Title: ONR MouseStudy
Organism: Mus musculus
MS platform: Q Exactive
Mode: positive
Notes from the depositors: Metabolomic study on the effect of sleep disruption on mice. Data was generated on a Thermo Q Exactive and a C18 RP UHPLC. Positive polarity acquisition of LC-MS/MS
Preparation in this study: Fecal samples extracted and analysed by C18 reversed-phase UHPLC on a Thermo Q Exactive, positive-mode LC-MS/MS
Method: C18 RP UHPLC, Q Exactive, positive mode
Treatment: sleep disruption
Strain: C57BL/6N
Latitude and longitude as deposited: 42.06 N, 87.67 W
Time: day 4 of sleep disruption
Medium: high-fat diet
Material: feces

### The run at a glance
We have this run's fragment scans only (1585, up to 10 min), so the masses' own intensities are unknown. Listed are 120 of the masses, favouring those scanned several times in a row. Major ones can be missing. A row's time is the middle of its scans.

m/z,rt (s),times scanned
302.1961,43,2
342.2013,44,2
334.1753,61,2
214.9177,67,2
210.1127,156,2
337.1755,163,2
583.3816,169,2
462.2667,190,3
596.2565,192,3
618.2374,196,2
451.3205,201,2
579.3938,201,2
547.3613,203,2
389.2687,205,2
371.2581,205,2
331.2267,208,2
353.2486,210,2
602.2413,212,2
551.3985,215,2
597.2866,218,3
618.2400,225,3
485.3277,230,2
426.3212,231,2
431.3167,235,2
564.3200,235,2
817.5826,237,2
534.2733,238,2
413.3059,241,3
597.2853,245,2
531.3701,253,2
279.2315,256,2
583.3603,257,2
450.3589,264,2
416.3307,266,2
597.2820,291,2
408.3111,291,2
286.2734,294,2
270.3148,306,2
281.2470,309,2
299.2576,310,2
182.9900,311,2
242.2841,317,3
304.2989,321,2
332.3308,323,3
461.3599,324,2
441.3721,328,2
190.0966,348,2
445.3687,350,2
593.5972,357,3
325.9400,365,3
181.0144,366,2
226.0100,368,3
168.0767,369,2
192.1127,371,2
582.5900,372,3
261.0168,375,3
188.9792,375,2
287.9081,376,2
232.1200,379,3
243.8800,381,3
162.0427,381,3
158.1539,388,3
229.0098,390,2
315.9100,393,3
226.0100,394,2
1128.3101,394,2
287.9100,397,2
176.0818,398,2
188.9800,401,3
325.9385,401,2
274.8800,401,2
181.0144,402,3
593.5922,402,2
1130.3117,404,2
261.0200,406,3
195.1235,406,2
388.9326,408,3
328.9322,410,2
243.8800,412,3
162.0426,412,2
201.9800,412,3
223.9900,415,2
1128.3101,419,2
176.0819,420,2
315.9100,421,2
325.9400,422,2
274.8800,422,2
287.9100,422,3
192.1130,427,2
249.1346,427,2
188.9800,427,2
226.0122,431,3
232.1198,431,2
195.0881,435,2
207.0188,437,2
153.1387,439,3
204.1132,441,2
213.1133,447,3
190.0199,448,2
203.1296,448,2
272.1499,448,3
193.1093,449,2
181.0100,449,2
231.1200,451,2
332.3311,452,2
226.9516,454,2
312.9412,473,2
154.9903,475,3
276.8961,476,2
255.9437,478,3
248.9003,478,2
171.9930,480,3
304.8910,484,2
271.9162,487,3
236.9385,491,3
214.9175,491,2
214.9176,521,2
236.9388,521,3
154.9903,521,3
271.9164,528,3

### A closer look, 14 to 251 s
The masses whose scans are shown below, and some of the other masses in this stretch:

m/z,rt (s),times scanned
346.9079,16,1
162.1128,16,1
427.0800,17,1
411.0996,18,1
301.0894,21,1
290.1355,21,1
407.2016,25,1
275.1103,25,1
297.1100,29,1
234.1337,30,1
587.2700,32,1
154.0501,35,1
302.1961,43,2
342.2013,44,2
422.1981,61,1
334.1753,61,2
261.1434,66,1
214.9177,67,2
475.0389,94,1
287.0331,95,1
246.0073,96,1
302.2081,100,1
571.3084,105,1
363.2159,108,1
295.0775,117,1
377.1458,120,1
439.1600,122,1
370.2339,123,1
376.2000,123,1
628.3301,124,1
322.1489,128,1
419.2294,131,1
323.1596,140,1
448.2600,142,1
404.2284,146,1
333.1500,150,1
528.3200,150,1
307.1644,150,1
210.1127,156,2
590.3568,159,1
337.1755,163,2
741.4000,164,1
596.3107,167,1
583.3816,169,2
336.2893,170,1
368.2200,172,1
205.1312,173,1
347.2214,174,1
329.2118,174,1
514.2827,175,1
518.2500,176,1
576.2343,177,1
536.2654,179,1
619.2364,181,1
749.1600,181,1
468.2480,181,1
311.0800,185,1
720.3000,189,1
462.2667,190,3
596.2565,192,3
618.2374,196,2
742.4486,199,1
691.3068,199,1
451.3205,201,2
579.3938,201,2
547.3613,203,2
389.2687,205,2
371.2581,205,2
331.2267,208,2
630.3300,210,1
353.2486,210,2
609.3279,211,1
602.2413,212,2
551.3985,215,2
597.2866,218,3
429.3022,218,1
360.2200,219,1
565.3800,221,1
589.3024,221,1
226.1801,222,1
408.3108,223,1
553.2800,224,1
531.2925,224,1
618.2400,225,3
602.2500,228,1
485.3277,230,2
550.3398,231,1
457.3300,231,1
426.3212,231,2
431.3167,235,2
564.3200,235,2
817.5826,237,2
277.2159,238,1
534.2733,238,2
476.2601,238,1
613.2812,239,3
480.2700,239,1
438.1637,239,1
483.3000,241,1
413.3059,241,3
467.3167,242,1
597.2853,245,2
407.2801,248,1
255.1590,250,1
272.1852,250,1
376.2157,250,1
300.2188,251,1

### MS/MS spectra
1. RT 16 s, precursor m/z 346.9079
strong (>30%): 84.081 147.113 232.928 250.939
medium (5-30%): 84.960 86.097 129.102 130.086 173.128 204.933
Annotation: By mass alone: 86.097 C5H12N+, 84.081 C5H10N+. Possible markers: 86.097 (leucine or isoleucine immonium), 84.081 (lysine or pipecolate immonium). No formula scored well. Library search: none.

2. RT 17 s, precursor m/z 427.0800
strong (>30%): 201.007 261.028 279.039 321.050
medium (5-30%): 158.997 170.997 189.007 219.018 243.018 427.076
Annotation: Ranked ion formulas (unconfirmed): C17H19N2O9S+ 0.39. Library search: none.

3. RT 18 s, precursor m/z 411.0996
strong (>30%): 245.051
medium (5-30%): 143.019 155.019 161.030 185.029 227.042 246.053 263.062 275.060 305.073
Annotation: Ranked ion formulas (unconfirmed): C12H19N4O12+ 0.19. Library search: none.

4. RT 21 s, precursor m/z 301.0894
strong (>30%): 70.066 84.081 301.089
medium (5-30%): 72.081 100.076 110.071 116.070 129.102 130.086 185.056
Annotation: By mass alone: 116.070 C5H10NO2+, 84.081 C5H10N+, 72.081 C4H10N+, 70.066 C4H8N+. Possible markers: 84.081 (lysine or pipecolate immonium), 70.066 (proline immonium). No formula scored well. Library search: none.

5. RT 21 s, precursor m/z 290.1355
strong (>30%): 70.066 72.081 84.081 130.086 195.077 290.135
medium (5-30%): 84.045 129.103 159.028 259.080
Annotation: By mass alone: 84.081 C5H10N+, 84.045 C4H6NO+, 72.081 C4H10N+, 70.066 C4H8N+. Possible markers: 84.081 (lysine or pipecolate immonium), 84.045 (glutamate or glutamine fragment), 70.066 (proline immonium). No formula scored well. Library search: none.

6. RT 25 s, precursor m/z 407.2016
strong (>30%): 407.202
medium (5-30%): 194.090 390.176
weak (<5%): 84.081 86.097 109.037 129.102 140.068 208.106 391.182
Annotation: Likely formula C16H28N6O5 ([M+Na]+, ion C16H28N6NaO5+). (p = 0.93).
Assigned peaks:
  84.081 C5H10N+
  86.097 C5H12N+
  109.037 C3H6N2NaO+
  129.102 C6H13N2O+
  140.068 C5H11NNaO2+
  194.090 C7H13N3NaO2+
  208.106 C8H15N3NaO2+
  390.176 C16H25N5NaO5+ (NH3 lost)
  407.202 C16H28N6NaO5+ precursor

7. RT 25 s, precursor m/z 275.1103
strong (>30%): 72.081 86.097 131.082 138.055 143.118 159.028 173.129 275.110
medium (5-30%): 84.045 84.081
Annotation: By mass alone: 86.097 C5H12N+, 84.081 C5H10N+, 84.045 C4H6NO+, 72.081 C4H10N+. Possible markers: 86.097 (leucine or isoleucine immonium), 84.081 (lysine or pipecolate immonium), 84.045 (glutamate or glutamine fragment). No formula scored well. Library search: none.

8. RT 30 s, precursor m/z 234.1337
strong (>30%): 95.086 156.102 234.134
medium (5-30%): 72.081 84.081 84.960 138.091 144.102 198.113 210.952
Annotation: Likely formula C10H19NO5 ([M+H]+, ion C10H20NO5+). (p = 0.92).
Assigned peaks:
  72.081 C4H10N+
  84.081 C5H10N+
  95.086 C7H11+
  138.091 C8H12NO+
  144.102 C7H14NO2+ (C3H6O3 lost)
  156.102 C8H14NO2+ (C2H6O3 lost)
  198.113 C10H16NO3+ (2 H2O lost)
  234.134 C10H20NO5+ precursor

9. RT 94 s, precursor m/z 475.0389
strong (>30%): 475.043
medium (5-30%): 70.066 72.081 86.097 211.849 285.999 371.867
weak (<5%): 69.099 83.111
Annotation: By mass alone: 86.097 C5H12N+, 72.081 C4H10N+, 70.066 C4H8N+. Possible markers: 86.097 (leucine or isoleucine immonium), 70.066 (proline immonium). No formula scored well. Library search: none.

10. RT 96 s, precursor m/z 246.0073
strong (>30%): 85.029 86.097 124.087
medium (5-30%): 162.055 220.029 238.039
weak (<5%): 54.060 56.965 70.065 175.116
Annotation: By mass alone: 85.029 C4H5O2+. No formula scored well. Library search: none.

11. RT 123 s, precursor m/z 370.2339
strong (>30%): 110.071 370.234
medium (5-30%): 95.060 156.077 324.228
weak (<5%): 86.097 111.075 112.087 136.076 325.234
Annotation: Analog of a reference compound (CCCCCCCCCCCC(=O)NC(Cc1c[nH]cn1)C(=O)O); mass difference +31.9898, +O2. Ion C18H32N3O5+, neutral C18H31N3O5. Most simply two more oxygens, position undetermined. The link is tentative.
Assigned peaks:
  95.060 C5H7N2+
  110.071 C5H8N3+
  112.087 C5H10N3+
  156.077 C6H10N3O2+
  324.228 C17H30N3O3+ (CH2O2 lost)
  370.234 C18H32N3O5+ precursor

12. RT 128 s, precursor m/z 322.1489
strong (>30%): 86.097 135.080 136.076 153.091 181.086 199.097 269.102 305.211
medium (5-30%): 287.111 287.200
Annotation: The ion is C13H24NO8+. (p = 0.96).
Assigned peaks:
  135.080 C9H11O+
  153.091 C9H13O2+
  181.086 C10H13O3+
  199.097 C10H15O4+
  269.102 C13H17O6+ (2 H2O + NH3 lost)
  287.111 C13H19O7+ (H2O + NH3 lost)

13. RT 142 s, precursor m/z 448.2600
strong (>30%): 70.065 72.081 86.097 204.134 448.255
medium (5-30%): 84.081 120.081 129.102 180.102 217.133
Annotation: By mass alone: 120.081 C8H10N+, 86.097 C5H12N+, 84.081 C5H10N+, 72.081 C4H10N+, 70.065 C4H8N+. Possible markers: 120.081 (phenylalanine immonium), 86.097 (leucine or isoleucine immonium), 84.081 (lysine or pipecolate immonium). No formula scored well. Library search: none.

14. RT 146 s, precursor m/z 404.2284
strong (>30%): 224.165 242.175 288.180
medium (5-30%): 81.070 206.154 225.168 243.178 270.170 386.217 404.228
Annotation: Likely formula C19H33NO8 ([M+H]+, ion C19H34NO8+). (p = 0.84).
Assigned peaks:
  81.070 C6H9+
  206.154 C13H20NO+
  224.165 C13H22NO2+
  242.175 C13H24NO3+
  270.170 C14H24NO4+
  288.180 C14H26NO5+
  386.217 C19H32NO7+ (H2O lost)
  404.228 C19H34NO8+ precursor

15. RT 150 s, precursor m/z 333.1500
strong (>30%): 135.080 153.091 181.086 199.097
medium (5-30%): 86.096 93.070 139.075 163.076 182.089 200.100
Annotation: By mass alone: 93.070 C7H9+, 86.096 C5H12N+. No formula scored well. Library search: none.

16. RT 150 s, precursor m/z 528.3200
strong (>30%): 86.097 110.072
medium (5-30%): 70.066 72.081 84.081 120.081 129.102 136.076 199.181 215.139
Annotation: By mass alone: 120.081 C8H10N+, 86.097 C5H12N+, 84.081 C5H10N+, 72.081 C4H10N+, 70.066 C4H8N+. Possible markers: 86.097 (leucine or isoleucine immonium), 70.066 (proline immonium). No formula scored well. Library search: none.

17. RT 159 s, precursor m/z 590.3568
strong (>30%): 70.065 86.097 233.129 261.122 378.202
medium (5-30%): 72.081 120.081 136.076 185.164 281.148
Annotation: Likely formula C30H47N5O7 ([M+H]+, ion C30H48N5O7+). (p = 0.99). Class: Polypeptides.
Structure candidates for C30H47N5O7 [M+H]+, most likely first:
  CC(C)CC(N)C(=O)NC(C(=O)N1CCCC1C(=O)NC(Cc1ccc(O)cc1)C(=O)NC(C(=O)O)C(C)C)C(C)C (in silico) 0.09
  CCC(C)C(NC(=O)C(N)C(C)C)C(=O)N1CCCC1C(=O)NC(Cc1ccc(O)cc1)C(=O)NC(C(=O)O)C(C)C (in silico) 0.06
  something else 0.85
Assigned peaks:
  70.065 C4H8N+
  72.081 C4H10N+
  86.097 C5H12N+
  120.081 C8H10N+
  136.076 C8H10NO+
  185.164 C10H21N2O+
  233.129 C13H17N2O2+
  261.122 C14H17N2O3+
  378.202 C19H28N3O5+

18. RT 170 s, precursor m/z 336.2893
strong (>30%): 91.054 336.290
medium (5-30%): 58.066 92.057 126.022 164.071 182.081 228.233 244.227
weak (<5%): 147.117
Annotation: The ion is C21H38NO2+. (p = 0.92).
Assigned peaks:
  58.066 C3H8N+
  91.054 C7H7+
  147.117 C11H15+
  228.233 C14H30NO+
  244.227 C14H30NO2+ (C7H8 lost)
  336.290 C21H38NO2+ precursor

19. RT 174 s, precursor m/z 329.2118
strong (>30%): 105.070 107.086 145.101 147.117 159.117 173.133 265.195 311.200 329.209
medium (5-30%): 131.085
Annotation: Level 3: related to the [M+H-H2O]+ ion of Gitoxigenin, CC12CCC(O)CC1CCC1C2CCC2(C)C(C3=CC(=O)OC3)C(O)CC12O, with -C2H4O (-44.0262 Da). Ion formula C21H29O3+. Treat the relationship as a lead only.
Assigned peaks:
  105.070 C8H9+
  107.086 C8H11+
  131.085 C10H11+
  145.101 C11H13+
  147.117 C11H15+
  159.117 C12H15+
  173.133 C13H17+
  265.195 C20H25+ (CH2O2 + H2O lost)
  311.200 C21H27O2+ (H2O lost)
  329.209 C21H29O3+ precursor

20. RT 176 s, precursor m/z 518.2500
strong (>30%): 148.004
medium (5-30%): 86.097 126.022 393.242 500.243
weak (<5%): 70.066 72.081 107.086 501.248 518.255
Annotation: Ranked ion formulas (unconfirmed): C24H41NO9P+ 0.71. If right, neutral C24H40NO9P, [M+H]+. Assuming C24H41NO9P+: fragment formulas: 500.243 C24H39NO8P+, 393.242 C19H38O6P+, 86.097 C5H12N+, 72.081 C4H10N+, 70.066 C4H8N+. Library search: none.

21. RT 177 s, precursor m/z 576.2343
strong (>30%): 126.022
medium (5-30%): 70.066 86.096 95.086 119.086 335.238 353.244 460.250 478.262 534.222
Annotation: By mass alone: 119.086 C9H11+, 95.086 C7H11+, 86.096 C5H12N+, 70.066 C4H8N+. No formula scored well. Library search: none.

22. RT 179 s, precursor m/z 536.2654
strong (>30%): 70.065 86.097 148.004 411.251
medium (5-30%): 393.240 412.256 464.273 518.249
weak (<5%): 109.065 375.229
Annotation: Likely formula C26H43NO7S ([M+Na]+, ion C26H43NNaO7S+). (p = 0.93).
Structure candidates for C26H43NO7S [M+Na]+, most likely first:
  7-oxo-taurodeoxycholate, CC(CCC(=O)NCCS(=O)(=O)O)C1CCC2C3C(=O)CC4CC(O)CCC4(C)C3CC(O)C12C 0.10
  something else 0.90
Assigned peaks:
  70.065 C4H8N+
  86.097 C5H12N+
  109.065 C7H9O+
  411.251 C24H36NaO4+

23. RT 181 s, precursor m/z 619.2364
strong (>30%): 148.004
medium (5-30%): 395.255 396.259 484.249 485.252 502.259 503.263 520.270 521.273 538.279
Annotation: [M+Na]+ of C26H45NO10S2; a weak lead is 3-Sulfocholyltaurine, CC(CCC(=O)NCCS(=O)(=O)O)C1CCC2C3C(O)CC4CC(OS(=O)(=O)O)CCC4(C)C3CC(O)C12C or something close to it. (p = 0.51) Class: Steroids and steroid derivatives. What was isolated is the M+1 isotope of that ion.

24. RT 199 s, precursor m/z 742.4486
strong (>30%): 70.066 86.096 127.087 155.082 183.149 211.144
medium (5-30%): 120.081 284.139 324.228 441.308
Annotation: Likely formula C38H59N7O8 ([M+H]+, ion C38H60N7O8+). (p = 0.98). Class: Polypeptides.
Structure candidates for C38H59N7O8 [M+H]+, most likely first:
  CCC(C)C(NC(=O)C(NC(=O)C1CCCN1C(=O)C(Cc1ccccc1)NC(=O)C1CCCN1C(=O)CN)C(C)CC)C(=O)NC(C(=O)O)C(C)C 0.48
  CCC(C)C(NC(=O)C1CCCN1C(=O)C(Cc1ccccc1)NC(=O)C1CCCN1C(=O)CN)C(=O)NC(CC(C)C)C(=O)NC(C(=O)O)C(C)C 0.12
  something else 0.40
Assigned peaks:
  70.066 C4H8N+
  86.096 C5H12N+
  120.081 C8H10N+
  127.087 C6H11N2O+
  155.082 C7H11N2O2+
  183.149 C10H19N2O+
  211.144 C11H19N2O2+
  284.139 C16H18N3O2+
  324.228 C17H30N3O3+
  441.308 C22H41N4O5+

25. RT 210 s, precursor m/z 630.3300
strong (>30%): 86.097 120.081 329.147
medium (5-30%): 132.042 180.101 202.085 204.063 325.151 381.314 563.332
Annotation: By mass alone: 120.081 C8H10N+, 86.097 C5H12N+. Possible markers: 120.081 (phenylalanine immonium), 86.097 (leucine or isoleucine immonium). Ranked ion formulas (unconfirmed): C31H52NO10S+ 0.14. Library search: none.

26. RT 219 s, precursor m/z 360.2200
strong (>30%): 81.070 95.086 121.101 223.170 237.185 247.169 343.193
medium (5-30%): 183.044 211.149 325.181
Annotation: Best ion formula, uncertain: C18H34NO4S+. (p = 0.76).
Assigned peaks:
  81.070 C6H9+
  95.086 C7H11+
  121.101 C9H13+
  211.149 C16H19+
  223.170 C14H23O2+
  237.185 C15H25O2+
  247.169 C16H23O2+
  325.181 C18H29O3S+ (H2O + NH3 lost)
  343.193 C18H31O4S+ (NH3 lost)

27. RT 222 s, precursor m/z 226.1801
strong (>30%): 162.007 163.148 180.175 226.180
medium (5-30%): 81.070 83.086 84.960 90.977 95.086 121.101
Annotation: The ion is C13H24NO2+. (p = 1.00).
Assigned peaks:
  81.070 C6H9+
  83.086 C6H11+
  95.086 C7H11+
  121.101 C9H13+
  163.148 C12H19+ (CH5NO2 lost)
  180.175 C12H22N+ (CH2O2 lost)
  226.180 C13H24NO2+ precursor

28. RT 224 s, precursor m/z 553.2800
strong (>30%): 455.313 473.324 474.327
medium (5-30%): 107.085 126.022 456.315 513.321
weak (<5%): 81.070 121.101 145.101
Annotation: Likely formula C27H46O8S ([M+Na]+, ion C27H46NaO8S+). (p = 0.97). Class: Steroids and steroid derivatives.
Assigned peaks:
  107.085 C8H11+
  455.313 C27H44NaO4+ (H2O4S lost)
  473.324 C27H46NaO5+ (SO3 lost)

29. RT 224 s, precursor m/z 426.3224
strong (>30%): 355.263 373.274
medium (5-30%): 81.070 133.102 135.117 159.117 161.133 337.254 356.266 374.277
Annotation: The ion is C24H44NO5+. (p = 1.00).
Assigned peaks:
  81.070 C6H9+
  133.102 C10H13+
  135.117 C10H15+
  159.117 C12H15+
  161.133 C12H17+
  337.254 C24H33O+
  355.263 C24H35O2+
  373.274 C24H37O3+ (2 H2O + NH3 lost)

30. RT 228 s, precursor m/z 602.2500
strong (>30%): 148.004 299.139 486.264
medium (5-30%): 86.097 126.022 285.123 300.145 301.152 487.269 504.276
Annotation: Precursor loses H3PO4 to 504.276. By mass alone: 86.097 C5H12N+. No formula scored well. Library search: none.

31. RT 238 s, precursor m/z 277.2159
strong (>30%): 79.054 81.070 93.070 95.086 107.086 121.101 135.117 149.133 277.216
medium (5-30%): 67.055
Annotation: Lipid FA 18:3;O (C18H30O3, [M+H-H2O]+), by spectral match. Only the carbons, unsaturation and extra oxygens of the chain are known. Belongs to fatty acid.
Assigned peaks:
  67.055 C5H7+
  79.054 C6H7+
  81.070 C6H9+
  93.070 C7H9+
  95.086 C7H11+
  107.086 C8H11+
  121.101 C9H13+
  135.117 C10H15+
  149.133 C11H17+
  277.216 C18H29O2+ precursor

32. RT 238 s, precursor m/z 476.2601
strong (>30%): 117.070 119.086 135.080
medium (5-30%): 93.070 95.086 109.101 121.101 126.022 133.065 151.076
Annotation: By mass alone: 121.101 C9H13+, 119.086 C9H11+, 117.070 C9H9+, 109.101 C8H13+, 95.086 C7H11+, 93.070 C7H9+. No formula scored well. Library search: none.

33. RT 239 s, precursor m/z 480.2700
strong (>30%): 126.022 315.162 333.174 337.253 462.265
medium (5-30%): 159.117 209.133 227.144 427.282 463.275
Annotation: By mass alone: 159.117 C12H15+. No formula scored well. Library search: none.

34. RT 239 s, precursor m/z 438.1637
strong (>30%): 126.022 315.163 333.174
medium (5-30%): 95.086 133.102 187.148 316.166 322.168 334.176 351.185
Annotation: By mass alone: 133.102 C10H13+, 95.086 C7H11+. No formula scored well. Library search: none.

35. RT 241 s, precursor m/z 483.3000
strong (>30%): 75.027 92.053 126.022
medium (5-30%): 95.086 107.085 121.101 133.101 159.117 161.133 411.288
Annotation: By mass alone: 161.133 C12H17+, 159.117 C12H15+, 133.101 C10H13+, 121.101 C9H13+, 107.085 C8H11+, 95.086 C7H11+. Ranked ion formulas (unconfirmed): C24H43N4O4S+ 0.20. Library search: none.

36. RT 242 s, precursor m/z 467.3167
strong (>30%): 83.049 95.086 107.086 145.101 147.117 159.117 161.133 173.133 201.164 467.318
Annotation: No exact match. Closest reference: enoxolone, CC1(C(=O)O)CCC2(C)CCC3(C)C(=CC(=O)C4C5(C)CCC(O)C(C)(C)C5CCC43C)C2C1 ([M+H-H2O]+ 453.3363), shifted by +13.9793 (+O -H2). That gives C30H43O4+. Reads as CH2 oxidized to a carbonyl. The scaffold is a hypothesis.
Assigned peaks:
  83.049 C5H7O+
  95.086 C7H11+
  107.086 C8H11+
  145.101 C11H13+
  147.117 C11H15+
  159.117 C12H15+
  161.133 C12H17+
  173.133 C13H17+
  201.164 C15H21+
  467.318 C30H43O4+ precursor

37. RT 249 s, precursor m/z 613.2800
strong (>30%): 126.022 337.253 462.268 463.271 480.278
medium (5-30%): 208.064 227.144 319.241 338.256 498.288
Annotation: [M+NH4]+ of C26H45NO10S2; a weak lead is 3-Sulfocholyltaurine, CC(CCC(=O)NCCS(=O)(=O)O)C1CCC2C3C(O)CC4CC(OS(=O)(=O)O)CCC4(C)C3CC(O)C12C or something close to it. (p = 0.52). Class: Steroids and steroid derivatives.
Structure candidates for C26H45NO10S2 [M+NH4]+, most likely first:
  3-Sulfocholyltaurine, CC(CCC(=O)NCCS(=O)(=O)O)C1CCC2C3C(O)CC4CC(OS(=O)(=O)O)CCC4(C)C3CC(O)C12C 0.28
  CC(CCC(=O)NCCS(=O)(=O)O)C1CCC2C3C(OS(=O)(=O)O)CC4CC(O)CCC4(C)C3CC(O)C12C 0.14
  CC(CCC(=O)NCCS(=O)(=O)O)C1CCC2C3C(O)CC4CC(O)CCC4(C)C3CC(OS(=O)(=O)O)C12C (in silico) 0.03
  something else 0.55
Assigned peaks:
  126.022 C2H8NO3S+
  208.064 C7H14NO4S+
  227.144 C16H19O+
  480.278 C22H42NO10+

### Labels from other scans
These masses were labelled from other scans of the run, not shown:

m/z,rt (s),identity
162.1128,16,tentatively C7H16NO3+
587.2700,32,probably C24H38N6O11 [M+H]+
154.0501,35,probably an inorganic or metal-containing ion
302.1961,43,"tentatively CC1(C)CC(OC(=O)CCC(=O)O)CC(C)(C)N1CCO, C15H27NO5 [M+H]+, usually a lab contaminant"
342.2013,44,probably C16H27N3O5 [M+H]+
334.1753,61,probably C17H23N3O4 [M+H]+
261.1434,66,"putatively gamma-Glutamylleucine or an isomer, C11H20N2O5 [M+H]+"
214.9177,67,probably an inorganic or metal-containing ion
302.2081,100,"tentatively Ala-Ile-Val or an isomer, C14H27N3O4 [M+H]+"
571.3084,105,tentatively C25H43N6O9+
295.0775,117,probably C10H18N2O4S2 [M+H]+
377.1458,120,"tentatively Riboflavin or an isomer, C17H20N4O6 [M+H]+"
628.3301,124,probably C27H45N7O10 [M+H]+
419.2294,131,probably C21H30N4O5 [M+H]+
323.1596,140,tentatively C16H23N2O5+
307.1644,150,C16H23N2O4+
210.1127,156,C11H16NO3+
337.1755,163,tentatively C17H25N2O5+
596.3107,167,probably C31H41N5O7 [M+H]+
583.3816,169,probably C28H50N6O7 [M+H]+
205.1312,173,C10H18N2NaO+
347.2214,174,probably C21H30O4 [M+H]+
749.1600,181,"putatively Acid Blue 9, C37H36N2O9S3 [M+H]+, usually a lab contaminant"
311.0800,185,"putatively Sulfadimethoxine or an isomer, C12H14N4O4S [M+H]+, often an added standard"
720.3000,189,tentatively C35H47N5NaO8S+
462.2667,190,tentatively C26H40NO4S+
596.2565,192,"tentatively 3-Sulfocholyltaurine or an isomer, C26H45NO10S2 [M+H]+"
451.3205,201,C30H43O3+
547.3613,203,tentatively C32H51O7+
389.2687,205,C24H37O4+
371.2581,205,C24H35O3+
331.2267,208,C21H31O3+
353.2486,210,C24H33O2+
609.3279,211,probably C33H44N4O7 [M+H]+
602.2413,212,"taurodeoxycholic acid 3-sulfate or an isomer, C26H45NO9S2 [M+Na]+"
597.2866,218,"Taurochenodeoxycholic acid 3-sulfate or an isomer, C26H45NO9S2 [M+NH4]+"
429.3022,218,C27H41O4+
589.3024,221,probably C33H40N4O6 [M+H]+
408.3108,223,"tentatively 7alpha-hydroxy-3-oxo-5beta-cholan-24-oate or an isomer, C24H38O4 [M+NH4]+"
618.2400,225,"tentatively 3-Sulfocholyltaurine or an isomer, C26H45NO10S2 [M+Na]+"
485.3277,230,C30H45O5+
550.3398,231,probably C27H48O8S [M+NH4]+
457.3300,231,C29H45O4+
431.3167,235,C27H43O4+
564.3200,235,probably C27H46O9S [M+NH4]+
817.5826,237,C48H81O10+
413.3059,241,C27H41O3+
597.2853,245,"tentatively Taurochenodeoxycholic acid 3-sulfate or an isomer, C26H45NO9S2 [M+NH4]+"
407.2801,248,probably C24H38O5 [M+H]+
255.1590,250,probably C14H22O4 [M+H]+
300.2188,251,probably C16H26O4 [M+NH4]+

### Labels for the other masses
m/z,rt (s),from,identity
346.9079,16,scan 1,no label
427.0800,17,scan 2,no label
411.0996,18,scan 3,no label
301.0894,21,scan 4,no label
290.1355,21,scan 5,no label
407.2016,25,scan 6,probably C16H28N6O5 [M+Na]+
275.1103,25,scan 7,no label
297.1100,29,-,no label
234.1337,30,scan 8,probably C10H19NO5 [M+H]+
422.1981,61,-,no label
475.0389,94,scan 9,no label
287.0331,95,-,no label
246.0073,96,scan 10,no label
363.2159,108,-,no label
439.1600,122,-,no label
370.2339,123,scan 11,C18H32N3O5+
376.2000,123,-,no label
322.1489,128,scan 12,C13H24NO8+
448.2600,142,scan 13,no label
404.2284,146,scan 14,probably C19H33NO8 [M+H]+
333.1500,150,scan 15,no label
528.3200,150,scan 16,no label
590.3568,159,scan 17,probably C30H47N5O7 [M+H]+
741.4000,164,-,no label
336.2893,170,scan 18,C21H38NO2+
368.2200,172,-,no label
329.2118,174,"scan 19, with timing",probably [M+H-H2O]+ of the molecule that gives 347.2214 (C21H30O4)
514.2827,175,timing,probably [M+H]+ of the molecule that gives 536.2654 (C26H43NO7S)
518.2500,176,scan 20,no label
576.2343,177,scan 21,no label
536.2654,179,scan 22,probably C26H43NO7S [M+Na]+
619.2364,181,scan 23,perhaps an isotope peak of C26H45NNaO10S2+
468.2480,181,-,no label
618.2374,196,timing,probably [M+Na]+ of the molecule that gives 596.2565 (tentatively 3-Sulfocholyltaurine or an isomer)
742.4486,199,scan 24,probably C38H59N7O8 [M+H]+
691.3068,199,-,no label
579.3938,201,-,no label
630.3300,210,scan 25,no label
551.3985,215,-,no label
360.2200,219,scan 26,tentatively C18H34NO4S+
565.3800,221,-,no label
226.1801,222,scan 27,C13H24NO2+
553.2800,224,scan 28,probably C27H46O8S [M+Na]+
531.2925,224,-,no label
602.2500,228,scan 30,no label
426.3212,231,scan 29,C24H44NO5+
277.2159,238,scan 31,"putatively FA 18:3;O, C18H30O3 [M+H-H2O]+"
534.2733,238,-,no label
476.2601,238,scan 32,no label
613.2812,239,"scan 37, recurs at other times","tentatively 3-Sulfocholyltaurine or an isomer, C26H45NO10S2 [M+NH4]+ (perhaps background, or a peak's tail)"
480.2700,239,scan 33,no label
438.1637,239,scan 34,no label
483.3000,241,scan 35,no label
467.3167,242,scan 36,C30H43O4+
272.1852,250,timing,probably [M+NH4]+ of the molecule that gives 255.1590 (C14H22O4)
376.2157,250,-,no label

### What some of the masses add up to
- At 174 s, 2 masses probably come from one molecule, C21H30O4: 347.2214 [M+H]+ and 329.2118 [M+H-H2O]+.
- At 179 s, 2 masses probably come from one molecule, C26H43NO7S: 536.2654 [M+Na]+ and 514.2827 [M+H]+.
- At 192 s, 2 masses probably come from one molecule, tentatively 3-Sulfocholyltaurine or an isomer (C26H45NO10S2): 596.2565 [M+H]+ and 618.2374 [M+Na]+.
- At 250 s, 2 masses probably come from one molecule, C14H22O4: 255.1590 [M+H]+ and 272.1852 [M+NH4]+.